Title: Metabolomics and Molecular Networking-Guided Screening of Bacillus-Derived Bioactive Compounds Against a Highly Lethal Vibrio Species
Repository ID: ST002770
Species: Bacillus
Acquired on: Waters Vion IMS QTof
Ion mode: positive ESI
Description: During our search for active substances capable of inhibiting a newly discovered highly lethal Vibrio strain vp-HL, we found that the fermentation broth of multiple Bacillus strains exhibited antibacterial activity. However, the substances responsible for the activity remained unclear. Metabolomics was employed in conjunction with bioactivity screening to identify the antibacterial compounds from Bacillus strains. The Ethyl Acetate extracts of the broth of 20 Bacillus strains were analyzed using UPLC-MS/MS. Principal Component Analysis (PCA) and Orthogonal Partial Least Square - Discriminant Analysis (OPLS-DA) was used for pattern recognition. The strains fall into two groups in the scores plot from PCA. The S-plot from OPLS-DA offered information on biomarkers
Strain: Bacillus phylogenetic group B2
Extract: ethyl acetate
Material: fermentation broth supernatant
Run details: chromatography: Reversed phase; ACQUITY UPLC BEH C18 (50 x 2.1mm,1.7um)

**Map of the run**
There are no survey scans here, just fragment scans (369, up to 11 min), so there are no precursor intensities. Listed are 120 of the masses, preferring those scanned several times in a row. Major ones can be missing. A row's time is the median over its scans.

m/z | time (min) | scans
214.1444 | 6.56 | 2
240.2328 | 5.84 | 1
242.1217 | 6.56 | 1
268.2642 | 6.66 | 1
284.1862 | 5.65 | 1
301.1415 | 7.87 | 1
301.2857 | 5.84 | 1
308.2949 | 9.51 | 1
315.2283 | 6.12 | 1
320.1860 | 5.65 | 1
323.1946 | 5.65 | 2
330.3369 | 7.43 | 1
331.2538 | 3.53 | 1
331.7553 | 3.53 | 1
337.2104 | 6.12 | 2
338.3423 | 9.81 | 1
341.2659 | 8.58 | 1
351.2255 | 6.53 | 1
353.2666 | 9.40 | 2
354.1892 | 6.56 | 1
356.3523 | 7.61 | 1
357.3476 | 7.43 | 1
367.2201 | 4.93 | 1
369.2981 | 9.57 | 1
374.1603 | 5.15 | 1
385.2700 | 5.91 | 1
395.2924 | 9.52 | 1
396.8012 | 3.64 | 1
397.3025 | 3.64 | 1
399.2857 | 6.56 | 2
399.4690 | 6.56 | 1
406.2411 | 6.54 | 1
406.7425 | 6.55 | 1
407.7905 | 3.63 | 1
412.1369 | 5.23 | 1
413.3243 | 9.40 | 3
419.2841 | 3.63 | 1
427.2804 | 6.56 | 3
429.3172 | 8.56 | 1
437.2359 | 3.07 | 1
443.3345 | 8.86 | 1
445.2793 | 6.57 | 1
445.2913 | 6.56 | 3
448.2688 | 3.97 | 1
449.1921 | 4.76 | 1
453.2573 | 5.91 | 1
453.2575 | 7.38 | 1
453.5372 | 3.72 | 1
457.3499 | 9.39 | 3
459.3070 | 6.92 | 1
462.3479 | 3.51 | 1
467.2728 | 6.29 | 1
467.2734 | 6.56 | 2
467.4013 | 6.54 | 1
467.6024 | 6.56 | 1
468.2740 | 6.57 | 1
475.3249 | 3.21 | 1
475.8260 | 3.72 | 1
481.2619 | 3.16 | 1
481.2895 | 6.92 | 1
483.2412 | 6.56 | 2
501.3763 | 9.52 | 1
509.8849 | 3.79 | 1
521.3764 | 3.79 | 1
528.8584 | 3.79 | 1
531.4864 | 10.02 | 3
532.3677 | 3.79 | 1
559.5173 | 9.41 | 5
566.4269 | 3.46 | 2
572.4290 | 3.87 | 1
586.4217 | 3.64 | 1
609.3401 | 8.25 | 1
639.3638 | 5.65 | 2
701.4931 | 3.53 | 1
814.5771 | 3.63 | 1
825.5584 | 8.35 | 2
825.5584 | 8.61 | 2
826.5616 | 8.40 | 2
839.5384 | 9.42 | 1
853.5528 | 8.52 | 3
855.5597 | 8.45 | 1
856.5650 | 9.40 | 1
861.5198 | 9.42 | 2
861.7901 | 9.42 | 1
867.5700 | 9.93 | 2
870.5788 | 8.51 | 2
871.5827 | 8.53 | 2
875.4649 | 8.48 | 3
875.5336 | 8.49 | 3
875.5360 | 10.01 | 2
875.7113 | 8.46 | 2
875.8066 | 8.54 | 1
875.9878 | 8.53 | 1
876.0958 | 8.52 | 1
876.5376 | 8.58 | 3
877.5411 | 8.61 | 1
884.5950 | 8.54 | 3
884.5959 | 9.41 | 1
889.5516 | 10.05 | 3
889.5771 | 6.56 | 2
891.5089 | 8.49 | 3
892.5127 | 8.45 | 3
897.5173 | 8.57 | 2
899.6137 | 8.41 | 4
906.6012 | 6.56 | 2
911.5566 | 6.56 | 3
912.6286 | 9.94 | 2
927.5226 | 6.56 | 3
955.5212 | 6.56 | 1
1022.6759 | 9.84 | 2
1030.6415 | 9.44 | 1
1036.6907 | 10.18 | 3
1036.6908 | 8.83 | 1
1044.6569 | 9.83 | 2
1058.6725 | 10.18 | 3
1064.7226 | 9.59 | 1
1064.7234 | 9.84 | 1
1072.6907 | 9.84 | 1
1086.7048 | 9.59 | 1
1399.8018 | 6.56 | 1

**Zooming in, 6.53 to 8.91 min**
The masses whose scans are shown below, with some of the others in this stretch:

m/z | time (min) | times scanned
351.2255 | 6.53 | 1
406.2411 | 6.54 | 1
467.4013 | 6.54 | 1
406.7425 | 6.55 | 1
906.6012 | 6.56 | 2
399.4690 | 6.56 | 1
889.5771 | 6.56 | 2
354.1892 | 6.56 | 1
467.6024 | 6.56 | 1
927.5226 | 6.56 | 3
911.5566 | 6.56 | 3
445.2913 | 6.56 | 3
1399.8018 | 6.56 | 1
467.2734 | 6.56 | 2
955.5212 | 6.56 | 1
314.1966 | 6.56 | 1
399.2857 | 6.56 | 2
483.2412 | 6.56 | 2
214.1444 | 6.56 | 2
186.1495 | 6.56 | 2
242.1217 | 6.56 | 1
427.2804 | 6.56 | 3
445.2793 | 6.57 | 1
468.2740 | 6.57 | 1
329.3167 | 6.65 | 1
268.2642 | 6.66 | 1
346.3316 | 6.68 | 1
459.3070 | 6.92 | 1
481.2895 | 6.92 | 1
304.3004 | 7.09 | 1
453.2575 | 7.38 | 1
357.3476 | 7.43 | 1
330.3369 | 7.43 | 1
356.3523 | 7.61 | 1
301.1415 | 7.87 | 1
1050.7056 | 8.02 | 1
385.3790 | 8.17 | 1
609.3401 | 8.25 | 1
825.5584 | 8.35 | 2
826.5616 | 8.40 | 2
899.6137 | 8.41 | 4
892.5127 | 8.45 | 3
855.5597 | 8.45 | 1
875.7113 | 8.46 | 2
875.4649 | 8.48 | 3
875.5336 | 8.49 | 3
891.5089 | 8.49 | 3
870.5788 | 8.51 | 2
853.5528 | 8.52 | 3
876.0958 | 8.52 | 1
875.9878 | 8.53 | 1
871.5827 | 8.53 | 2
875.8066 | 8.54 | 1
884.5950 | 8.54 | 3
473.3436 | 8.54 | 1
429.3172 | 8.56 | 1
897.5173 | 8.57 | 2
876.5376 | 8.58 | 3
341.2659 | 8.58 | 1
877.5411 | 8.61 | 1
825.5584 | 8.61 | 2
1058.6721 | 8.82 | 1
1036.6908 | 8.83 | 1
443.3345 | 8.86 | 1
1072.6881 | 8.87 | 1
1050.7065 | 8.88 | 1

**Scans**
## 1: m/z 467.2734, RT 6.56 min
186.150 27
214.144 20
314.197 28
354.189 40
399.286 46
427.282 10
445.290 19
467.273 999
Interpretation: Ion C22H40N2NaO7+, likely [M+Na]+ of C22H40N2O7; structure open. (p = 0.91). Likely class: Peptidomimetics. A better scan would help confirm this.
Peak formulas, by exact mass: 186.150 C10H20NO2+; 214.144 C11H20NO3+; 314.197 C16H28NO5+ loss of C6H12NNaO2; 399.286 C21H39N2O5+ loss of CHNaO2; 427.282 C22H39N2O6+ loss of HNaO; 467.273 precursor

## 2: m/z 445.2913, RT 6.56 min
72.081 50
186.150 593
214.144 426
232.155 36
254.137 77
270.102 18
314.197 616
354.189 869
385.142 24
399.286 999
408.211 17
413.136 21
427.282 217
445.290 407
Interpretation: Appears at about the same time as scan 1, and together they fit one molecule, C22H40N2O7, as [M+Na]+ there and [M+H]+ here. That would make the ion C22H41N2O7+.
Peak formulas, by exact mass: 72.081 C4H10N+; 186.150 C10H20NO2+; 214.144 C11H20NO3+; 314.197 C16H28NO5+ loss of C6H13NO2; 399.286 C21H39N2O5+ loss of CH2O2; 427.282 C22H39N2O6+ loss of H2O; 445.290 precursor

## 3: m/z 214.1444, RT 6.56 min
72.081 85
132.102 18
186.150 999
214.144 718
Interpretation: Ion formula C11H20NO3+; adduct and structure open. (p = 0.95).
Peak formulas, by exact mass: 72.081 C4H10N+ loss of C7H10O3; 186.150 C10H20NO2+ loss of CO; 214.144 precursor

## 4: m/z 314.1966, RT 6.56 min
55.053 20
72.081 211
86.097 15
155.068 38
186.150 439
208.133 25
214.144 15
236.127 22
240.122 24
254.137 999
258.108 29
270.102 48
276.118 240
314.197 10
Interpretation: Best ion formula, uncertain: C16H28NO5+. A better scan would help confirm this.

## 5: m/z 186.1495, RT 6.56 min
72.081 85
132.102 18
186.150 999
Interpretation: Ion formula C10H20NO2+; adduct and structure open. May be an in-source fragment. (p = 0.92).
Peak formulas, by exact mass: 72.081 C4H10N+ loss of C6H10O2; 132.102 C6H14NO2+ loss of C4H6; 186.150 precursor

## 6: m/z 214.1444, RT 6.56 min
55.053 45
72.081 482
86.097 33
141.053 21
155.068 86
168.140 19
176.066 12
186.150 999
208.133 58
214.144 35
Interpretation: Ion formula C11H20NO3+; adduct and structure open. A better scan would help confirm this. (p = 0.93).
Peak formulas, by exact mass: 55.053 C4H7+ loss of C7H13NO3; 72.081 C4H10N+ loss of C7H10O3; 186.150 C10H20NO2+ loss of CO; 214.144 precursor

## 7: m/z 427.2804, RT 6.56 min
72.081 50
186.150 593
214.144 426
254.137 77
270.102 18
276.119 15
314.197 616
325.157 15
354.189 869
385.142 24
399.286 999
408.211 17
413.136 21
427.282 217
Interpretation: Best ion formula, uncertain: C22H39N2O6+. (p = 0.77). Likely class: Peptidomimetics.
Peak formulas, by exact mass: 72.081 C4H10N+; 186.150 C10H20NO2+; 214.144 C11H20NO3+; 314.197 C16H28NO5+ loss of C6H11NO; 354.189 C18H28NO6+ loss of C4H11N; 399.286 C21H39N2O5+ loss of CO; 427.282 precursor

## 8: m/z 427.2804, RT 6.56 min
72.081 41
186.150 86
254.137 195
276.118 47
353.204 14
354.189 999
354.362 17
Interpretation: Best ion formula, uncertain: C22H39N2O6+. (p = 0.75). Likely class: Peptidomimetics. A better scan would help confirm this.
Peak formulas, by exact mass: 72.081 C4H10N+; 186.150 C10H20NO2+; 354.189 C18H28NO6+ loss of C4H11N

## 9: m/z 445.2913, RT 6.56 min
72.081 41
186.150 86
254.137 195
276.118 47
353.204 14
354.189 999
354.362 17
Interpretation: Appears at about the same time as scan 1, and together they fit one molecule, C22H40N2O7, as [M+Na]+ there and [M+H]+ here. That would make the ion C22H41N2O7+.

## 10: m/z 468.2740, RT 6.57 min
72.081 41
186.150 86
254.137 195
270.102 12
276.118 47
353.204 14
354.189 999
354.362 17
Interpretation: Best ion formula, uncertain: C22H40N2NaO7+. The selected precursor is its M+1 isotope peak. (p = 0.67)

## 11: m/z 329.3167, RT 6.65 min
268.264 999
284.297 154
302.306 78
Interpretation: Ion formula C19H41N2O2+; adduct and structure open. (p = 0.98).
Peak formulas, by exact mass: 268.264 C17H34NO+ loss of C2H7NO; 302.306 C18H40NO2+ loss of HCN
Structure candidates for C19H40N2O2 [M+H]+, most likely first: N,N-dimethyl-3-(tetradecanoylamino)propan-1-amine oxide, CCCCCCCCCCCCCC(=O)NCCC[N+](C)(C)[O-]: 0.20; not listed: 0.80

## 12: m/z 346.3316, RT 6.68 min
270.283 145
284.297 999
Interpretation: Best ion formula, uncertain: C20H44NO3+. A better scan would help confirm this.

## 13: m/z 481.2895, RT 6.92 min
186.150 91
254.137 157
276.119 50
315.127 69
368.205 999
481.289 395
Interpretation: Best ion formula, uncertain: C23H42N2NaO7+. (p = 0.63).
Peak formulas, by exact mass: 254.137 C11H21NNaO4+; 276.119 C13H19NNaO4+; 481.289 precursor

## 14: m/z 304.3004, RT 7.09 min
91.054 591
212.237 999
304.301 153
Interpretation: Benzododecinium, CCCCCCCCCCCC[N+](C)(C)Cc1ccccc1 or a close isomer (C21H38N, [M]+). (p = 0.97). Likely class: Benzene and substituted derivatives.
Peak formulas, by exact mass: 91.054 C7H7+; 212.237 C14H30N+ loss of C7H8; 304.301 precursor

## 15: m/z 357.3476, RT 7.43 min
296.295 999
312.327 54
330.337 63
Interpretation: Ion formula C21H45N2O2+; adduct and structure open. (p = 0.99).
Peak formulas, by exact mass: 296.295 C19H38NO+ loss of C2H7NO; 312.327 C20H42NO+ loss of CH3NO; 330.337 C20H44NO2+ loss of HCN

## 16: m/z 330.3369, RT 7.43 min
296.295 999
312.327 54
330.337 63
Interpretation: Ion formula C20H44NO2+; adduct and structure open. (p = 0.98).
Peak formulas, by exact mass: 296.295 C19H38NO+; 312.327 C20H42NO+ loss of H2O; 330.337 precursor

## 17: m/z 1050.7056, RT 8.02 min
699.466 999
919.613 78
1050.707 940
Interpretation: Best ion formula, uncertain: C54H96N7O13+. A better scan would help confirm this. (p = 0.76).
Structure candidates for C54H95N7O13 [M+H]+, most likely first: [Ile4,7]Surfactin, CCCCCCCCCCCCC1CC(=O)NC(CCC(=O)O)C(=O)NC(CC(C)C)C(=O)NC(CC(C)C)C(=O)NC(C(C)CC)C(=O)NC(CC(=O)O)C(=O)NC(CC(C)C)C(=O)NC(C(C)CC)C(=O)O1: 0.06; Surfactin D, CC(C)CCCCCCCCCCC1CC(=O)NC(CCC(=O)O)C(=O)NC(CC(C)C)C(=O)NC(CC(C)C)C(=O)NC(C(C)C)C(=O)NC(CC(=O)O)C(=O)NC(CC(C)C)C(=O)NC(CC(C)C)C(=O)O1: 0.04; not listed: 0.90

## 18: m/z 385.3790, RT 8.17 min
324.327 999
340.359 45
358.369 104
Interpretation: Ion formula C23H49N2O2+; adduct and structure open. (p = 0.98).
Peak formulas, by exact mass: 324.327 C21H42NO+ loss of C2H7NO; 340.359 C22H46NO+ loss of CH3NO; 358.369 C22H48NO2+ loss of HCN

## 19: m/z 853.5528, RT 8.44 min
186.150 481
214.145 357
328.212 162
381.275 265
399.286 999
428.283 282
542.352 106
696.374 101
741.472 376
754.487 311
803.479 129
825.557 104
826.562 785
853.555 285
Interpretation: Tentatively Verticilide A1, CCCCCC1OC(=O)C(C)N(C)C(=O)C(CCCCC)OC(=O)C(C)N(C)C(=O)C(CCCCC)OC(=O)C(C)N(C)C(=O)C(CCCCC)OC(=O)C(C)N(C)C1=O (C44H76N4O12, [M+H]+). (p = 0.69).
Peak formulas, by exact mass: 186.150 C10H20NO2+; 214.145 C11H20NO3+; 328.212 C17H30NO5+; 381.275 C21H37N2O4+; 399.286 C21H39N2O5+; 542.352 C25H52NO11+; 696.374 C34H54N3O12+ loss of C10H23N; 741.472 C42H65N2O9+; 754.487 C39H68N3O11+ loss of C5H9NO; 825.557 C43H77N4O11+ loss of CO; 853.555 precursor
Structure candidates for C44H76N4O12 [M+H]+, most likely first: Verticilide A1, CCCCCC1OC(=O)C(C)N(C)C(=O)C(CCCCC)OC(=O)C(C)N(C)C(=O)C(CCCCC)OC(=O)C(C)N(C)C(=O)C(CCCCC)OC(=O)C(C)N(C)C1=O: 0.69; not listed: 0.31

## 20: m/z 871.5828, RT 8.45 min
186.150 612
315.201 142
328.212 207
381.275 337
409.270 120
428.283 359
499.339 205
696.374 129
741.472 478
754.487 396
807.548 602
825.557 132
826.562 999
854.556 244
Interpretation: Losses from the precursor: NH3 to 854.556, CH3NO to 826.562. No formula scored well. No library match.

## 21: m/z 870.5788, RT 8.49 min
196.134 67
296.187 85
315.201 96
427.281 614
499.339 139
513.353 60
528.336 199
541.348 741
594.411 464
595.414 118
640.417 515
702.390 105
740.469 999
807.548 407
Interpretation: Best ion formula, uncertain: C44H80N5O12+. (p = 0.64).
Peak formulas, by exact mass: 196.134 C11H18NO2+; 427.281 C22H39N2O6+; 499.339 C26H47N2O7+; 513.353 C27H49N2O7+; 528.336 C24H50NO11+; 541.348 C28H49N2O8+; 594.411 C32H56N3O7+; 640.417 C33H58N3O9+; 702.390 C32H56N5O12+ loss of C12H24; 807.548 C43H75N4O10+ loss of CH5NO2

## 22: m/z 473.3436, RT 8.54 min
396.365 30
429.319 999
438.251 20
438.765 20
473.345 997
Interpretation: Best ion formula, uncertain: C24H50NaO7+. (p = 0.63).
Structure candidates for C24H50O7 [M+Na]+, most likely first: Hexaethylene glycol monododecyl ether, CCCCCCCCCCCCOCCOCCOCCOCCOCCOCCO: 0.26; not listed: 0.74

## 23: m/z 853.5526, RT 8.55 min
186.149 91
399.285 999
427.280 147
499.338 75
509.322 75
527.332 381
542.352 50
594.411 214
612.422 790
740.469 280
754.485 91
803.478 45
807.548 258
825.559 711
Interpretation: Losses from the precursor: CO to 825.559, CH2O2 to 807.548. No formula scored well. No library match.

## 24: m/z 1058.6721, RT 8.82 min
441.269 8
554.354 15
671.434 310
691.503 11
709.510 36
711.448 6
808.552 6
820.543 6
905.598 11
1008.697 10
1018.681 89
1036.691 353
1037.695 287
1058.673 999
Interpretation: Ion formula C53H93N7NaO13+; adduct and structure open. Another ion of the same compound would help confirm this.

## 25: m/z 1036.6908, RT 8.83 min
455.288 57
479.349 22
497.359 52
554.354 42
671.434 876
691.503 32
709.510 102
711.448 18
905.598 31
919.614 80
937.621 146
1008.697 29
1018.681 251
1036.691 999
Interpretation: Ion C53H94N7O13+, likely [M+H]+ of C53H93N7O13; structure open. (p = 0.86).
Peak formulas, by exact mass: 937.621 C48H85N6O12+ loss of C5H9NO; 1018.681 C53H92N7O12+ loss of H2O; 1036.691 precursor

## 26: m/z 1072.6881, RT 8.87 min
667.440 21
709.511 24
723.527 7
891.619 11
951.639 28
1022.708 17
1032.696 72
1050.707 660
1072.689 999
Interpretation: Ion formula C54H95N7NaO13+; adduct and structure open. Another ion of the same compound would help confirm this.

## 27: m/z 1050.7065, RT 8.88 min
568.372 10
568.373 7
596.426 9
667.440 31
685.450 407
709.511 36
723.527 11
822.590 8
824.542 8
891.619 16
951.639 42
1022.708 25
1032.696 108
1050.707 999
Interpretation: [M+H]+ of C54H95N7O13; a weak lead is CCC(C)CCCCCCCCCC1CC(=O)NC(CC(=O)O)C(=O)NC(CC(C)C)C(=O)NC(CC(C)C)C(=O)NC(C(C)C)C(=O)NC(CCC(=O)O)C(=O)NC(CC(C)C)C(=O)NC(CC(C)C)C(=O)O1 or something close to it. (p = 0.51). Likely class: Peptidomimetics.
Peak formulas, by exact mass: 951.639 C49H87N6O12+ loss of C5H9NO; 1022.708 C53H96N7O12+ loss of CO; 1032.696 C54H94N7O12+ loss of H2O; 1050.707 precursor

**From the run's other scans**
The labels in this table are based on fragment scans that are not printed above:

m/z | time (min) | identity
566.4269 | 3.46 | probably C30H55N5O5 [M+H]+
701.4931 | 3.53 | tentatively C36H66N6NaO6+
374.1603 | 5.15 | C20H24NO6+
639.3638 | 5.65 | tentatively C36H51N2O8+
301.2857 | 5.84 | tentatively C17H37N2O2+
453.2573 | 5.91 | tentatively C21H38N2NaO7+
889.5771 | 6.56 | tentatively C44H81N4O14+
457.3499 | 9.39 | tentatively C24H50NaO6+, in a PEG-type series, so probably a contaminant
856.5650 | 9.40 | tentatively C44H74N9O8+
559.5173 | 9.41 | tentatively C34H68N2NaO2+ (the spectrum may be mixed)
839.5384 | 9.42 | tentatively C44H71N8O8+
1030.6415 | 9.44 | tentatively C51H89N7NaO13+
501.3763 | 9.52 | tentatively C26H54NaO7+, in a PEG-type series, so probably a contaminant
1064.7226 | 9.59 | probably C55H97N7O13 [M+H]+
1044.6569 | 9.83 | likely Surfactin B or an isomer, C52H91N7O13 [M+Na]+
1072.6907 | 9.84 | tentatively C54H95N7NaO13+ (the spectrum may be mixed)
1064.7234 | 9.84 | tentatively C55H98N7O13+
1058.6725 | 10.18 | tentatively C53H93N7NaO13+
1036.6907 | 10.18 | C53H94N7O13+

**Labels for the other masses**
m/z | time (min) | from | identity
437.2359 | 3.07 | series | probably an ethoxylated polymer, in a series with steps of C2H4O
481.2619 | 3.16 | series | probably an ethoxylated polymer, in a series with steps of C2H4O
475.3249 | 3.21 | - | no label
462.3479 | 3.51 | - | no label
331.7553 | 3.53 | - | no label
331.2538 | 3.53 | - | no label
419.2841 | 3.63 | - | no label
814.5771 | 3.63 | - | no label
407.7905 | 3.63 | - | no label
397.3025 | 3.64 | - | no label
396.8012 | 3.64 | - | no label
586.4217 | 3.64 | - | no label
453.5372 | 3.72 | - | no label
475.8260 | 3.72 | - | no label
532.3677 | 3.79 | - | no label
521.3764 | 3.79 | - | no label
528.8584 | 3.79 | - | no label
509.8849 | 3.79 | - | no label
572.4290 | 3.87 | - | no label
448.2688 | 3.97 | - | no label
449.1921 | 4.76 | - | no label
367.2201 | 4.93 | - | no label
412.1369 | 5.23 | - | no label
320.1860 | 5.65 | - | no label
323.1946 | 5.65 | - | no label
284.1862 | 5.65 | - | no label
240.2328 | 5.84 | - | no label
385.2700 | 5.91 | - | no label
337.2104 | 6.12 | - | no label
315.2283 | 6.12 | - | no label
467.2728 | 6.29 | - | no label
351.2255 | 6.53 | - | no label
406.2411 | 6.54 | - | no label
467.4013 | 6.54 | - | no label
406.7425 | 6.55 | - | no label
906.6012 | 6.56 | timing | probably [2M+NH4]+ of the molecule that gives 445.2913 (C22H40N2O7)
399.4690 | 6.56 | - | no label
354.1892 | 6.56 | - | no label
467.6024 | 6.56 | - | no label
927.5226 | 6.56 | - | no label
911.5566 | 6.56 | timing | probably [2M+Na]+ of the molecule that gives 445.2913 (C22H40N2O7)
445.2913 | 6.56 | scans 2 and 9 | probably C22H40N2O7 [M+H]+
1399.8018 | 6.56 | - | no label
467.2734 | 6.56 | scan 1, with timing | probably [M+Na]+ of the molecule that gives 445.2913 (C22H40N2O7)
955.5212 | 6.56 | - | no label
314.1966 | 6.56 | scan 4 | tentatively C16H28NO5+
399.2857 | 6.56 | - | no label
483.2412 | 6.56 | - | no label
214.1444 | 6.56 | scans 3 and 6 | C11H20NO3+
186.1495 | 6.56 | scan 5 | probably C10H20NO2+
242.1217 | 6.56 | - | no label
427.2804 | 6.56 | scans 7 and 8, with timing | probably [M+H-H2O]+ of the molecule that gives 445.2913 (C22H40N2O7)
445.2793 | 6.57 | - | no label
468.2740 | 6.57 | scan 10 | perhaps an isotope peak of C22H40N2NaO7+
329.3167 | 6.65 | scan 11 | C19H41N2O2+
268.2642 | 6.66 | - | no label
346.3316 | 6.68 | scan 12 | tentatively C20H44NO3+
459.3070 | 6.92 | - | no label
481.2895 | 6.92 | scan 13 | tentatively C23H42N2NaO7+
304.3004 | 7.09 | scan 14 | Benzododecinium or an isomer, C21H38N [M]+, usually a lab contaminant
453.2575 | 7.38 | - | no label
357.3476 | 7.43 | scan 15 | C21H45N2O2+
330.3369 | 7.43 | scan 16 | C20H44NO2+
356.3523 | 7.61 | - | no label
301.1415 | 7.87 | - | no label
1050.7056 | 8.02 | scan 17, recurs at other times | tentatively C54H96N7O13+ (perhaps background, or a peak's tail)
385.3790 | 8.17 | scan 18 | C23H49N2O2+
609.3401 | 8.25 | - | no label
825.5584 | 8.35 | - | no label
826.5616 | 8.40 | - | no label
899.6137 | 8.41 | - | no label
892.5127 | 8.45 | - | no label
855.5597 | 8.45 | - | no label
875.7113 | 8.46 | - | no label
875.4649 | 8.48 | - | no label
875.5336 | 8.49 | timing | probably [M+Na]+ of the molecule that gives 853.5528 (tentatively Verticilide A1)
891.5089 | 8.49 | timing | probably [M+K]+ of the molecule that gives 853.5528 (tentatively Verticilide A1)
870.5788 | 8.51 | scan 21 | tentatively C44H80N5O12+
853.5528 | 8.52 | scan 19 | tentatively Verticilide A1, C44H76N4O12 [M+H]+
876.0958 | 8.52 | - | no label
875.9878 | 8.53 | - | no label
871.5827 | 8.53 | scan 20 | no label
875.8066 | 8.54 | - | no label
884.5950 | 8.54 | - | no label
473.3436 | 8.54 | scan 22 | tentatively C24H50NaO7+
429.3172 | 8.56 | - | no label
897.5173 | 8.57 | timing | probably [M+2Na-H]+ of the molecule that gives 853.5528 (tentatively Verticilide A1)
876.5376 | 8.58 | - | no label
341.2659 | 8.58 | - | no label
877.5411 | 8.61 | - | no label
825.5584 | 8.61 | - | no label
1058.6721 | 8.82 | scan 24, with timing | probably [M+Na]+ of the molecule that gives 1036.6908 (C53H93N7O13)
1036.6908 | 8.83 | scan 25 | probably C53H93N7O13 [M+H]+
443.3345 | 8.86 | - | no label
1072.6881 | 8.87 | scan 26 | probably C54H95N7NaO13+
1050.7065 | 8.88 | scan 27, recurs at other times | tentatively CCC(C)CCCCCCCCCC1CC(=O)NC(CC(=O)O)C(=O)NC(CC(C)C)C(=O)NC(CC(C)C)C(=O)NC(C(C)C)C(=O)NC(CCC(=O)O)C(=O)NC(CC(C)C)C(=O)NC(CC(C)C)C(=O)O1 or an isomer, C54H95N7O13 [M+H]+ (perhaps background, or a peak's tail)
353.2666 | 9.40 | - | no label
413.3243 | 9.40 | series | probably an ethoxylated polymer, in a series with steps of C2H4O
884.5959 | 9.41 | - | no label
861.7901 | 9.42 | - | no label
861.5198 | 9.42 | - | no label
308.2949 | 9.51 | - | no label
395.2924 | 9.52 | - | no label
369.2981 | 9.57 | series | probably an ethoxylated polymer, in a series with steps of C2H4O
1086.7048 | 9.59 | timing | probably [M+Na]+ of the molecule that gives 1064.7226 (C55H97N7O13)
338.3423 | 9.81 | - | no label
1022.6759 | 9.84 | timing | probably [M+H]+ of the molecule that gives 1044.6569 (likely Surfactin B or an isomer)
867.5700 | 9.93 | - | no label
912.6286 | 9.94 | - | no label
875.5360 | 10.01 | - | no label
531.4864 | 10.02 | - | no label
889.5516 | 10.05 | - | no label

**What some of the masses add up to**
- At 6.56 min, 5 masses probably come from one molecule, C22H40N2O7: 445.2913 [M+H]+, 467.2734 [M+Na]+, 427.2804 [M+H-H2O]+, 911.5566 [2M+Na]+ and 906.6012 [2M+NH4]+.
- At 8.52 min, 4 masses probably come from one molecule, tentatively Verticilide A1 (C44H76N4O12): 853.5528 [M+H]+, 875.5336 [M+Na]+, 891.5089 [M+K]+ and 897.5173 [M+2Na-H]+.
- At 8.83 min, 2 masses probably come from one molecule, C53H93N7O13: 1036.6908 [M+H]+ and 1058.6721 [M+Na]+.
- At 9.59 min, 2 masses probably come from one molecule, C55H97N7O13: 1064.7226 [M+H]+ and 1086.7048 [M+Na]+.
- At 9.83 min, 2 masses probably come from one molecule, likely Surfactin B or an isomer (C52H91N7O13): 1044.6569 [M+Na]+ and 1022.6759 [M+H]+.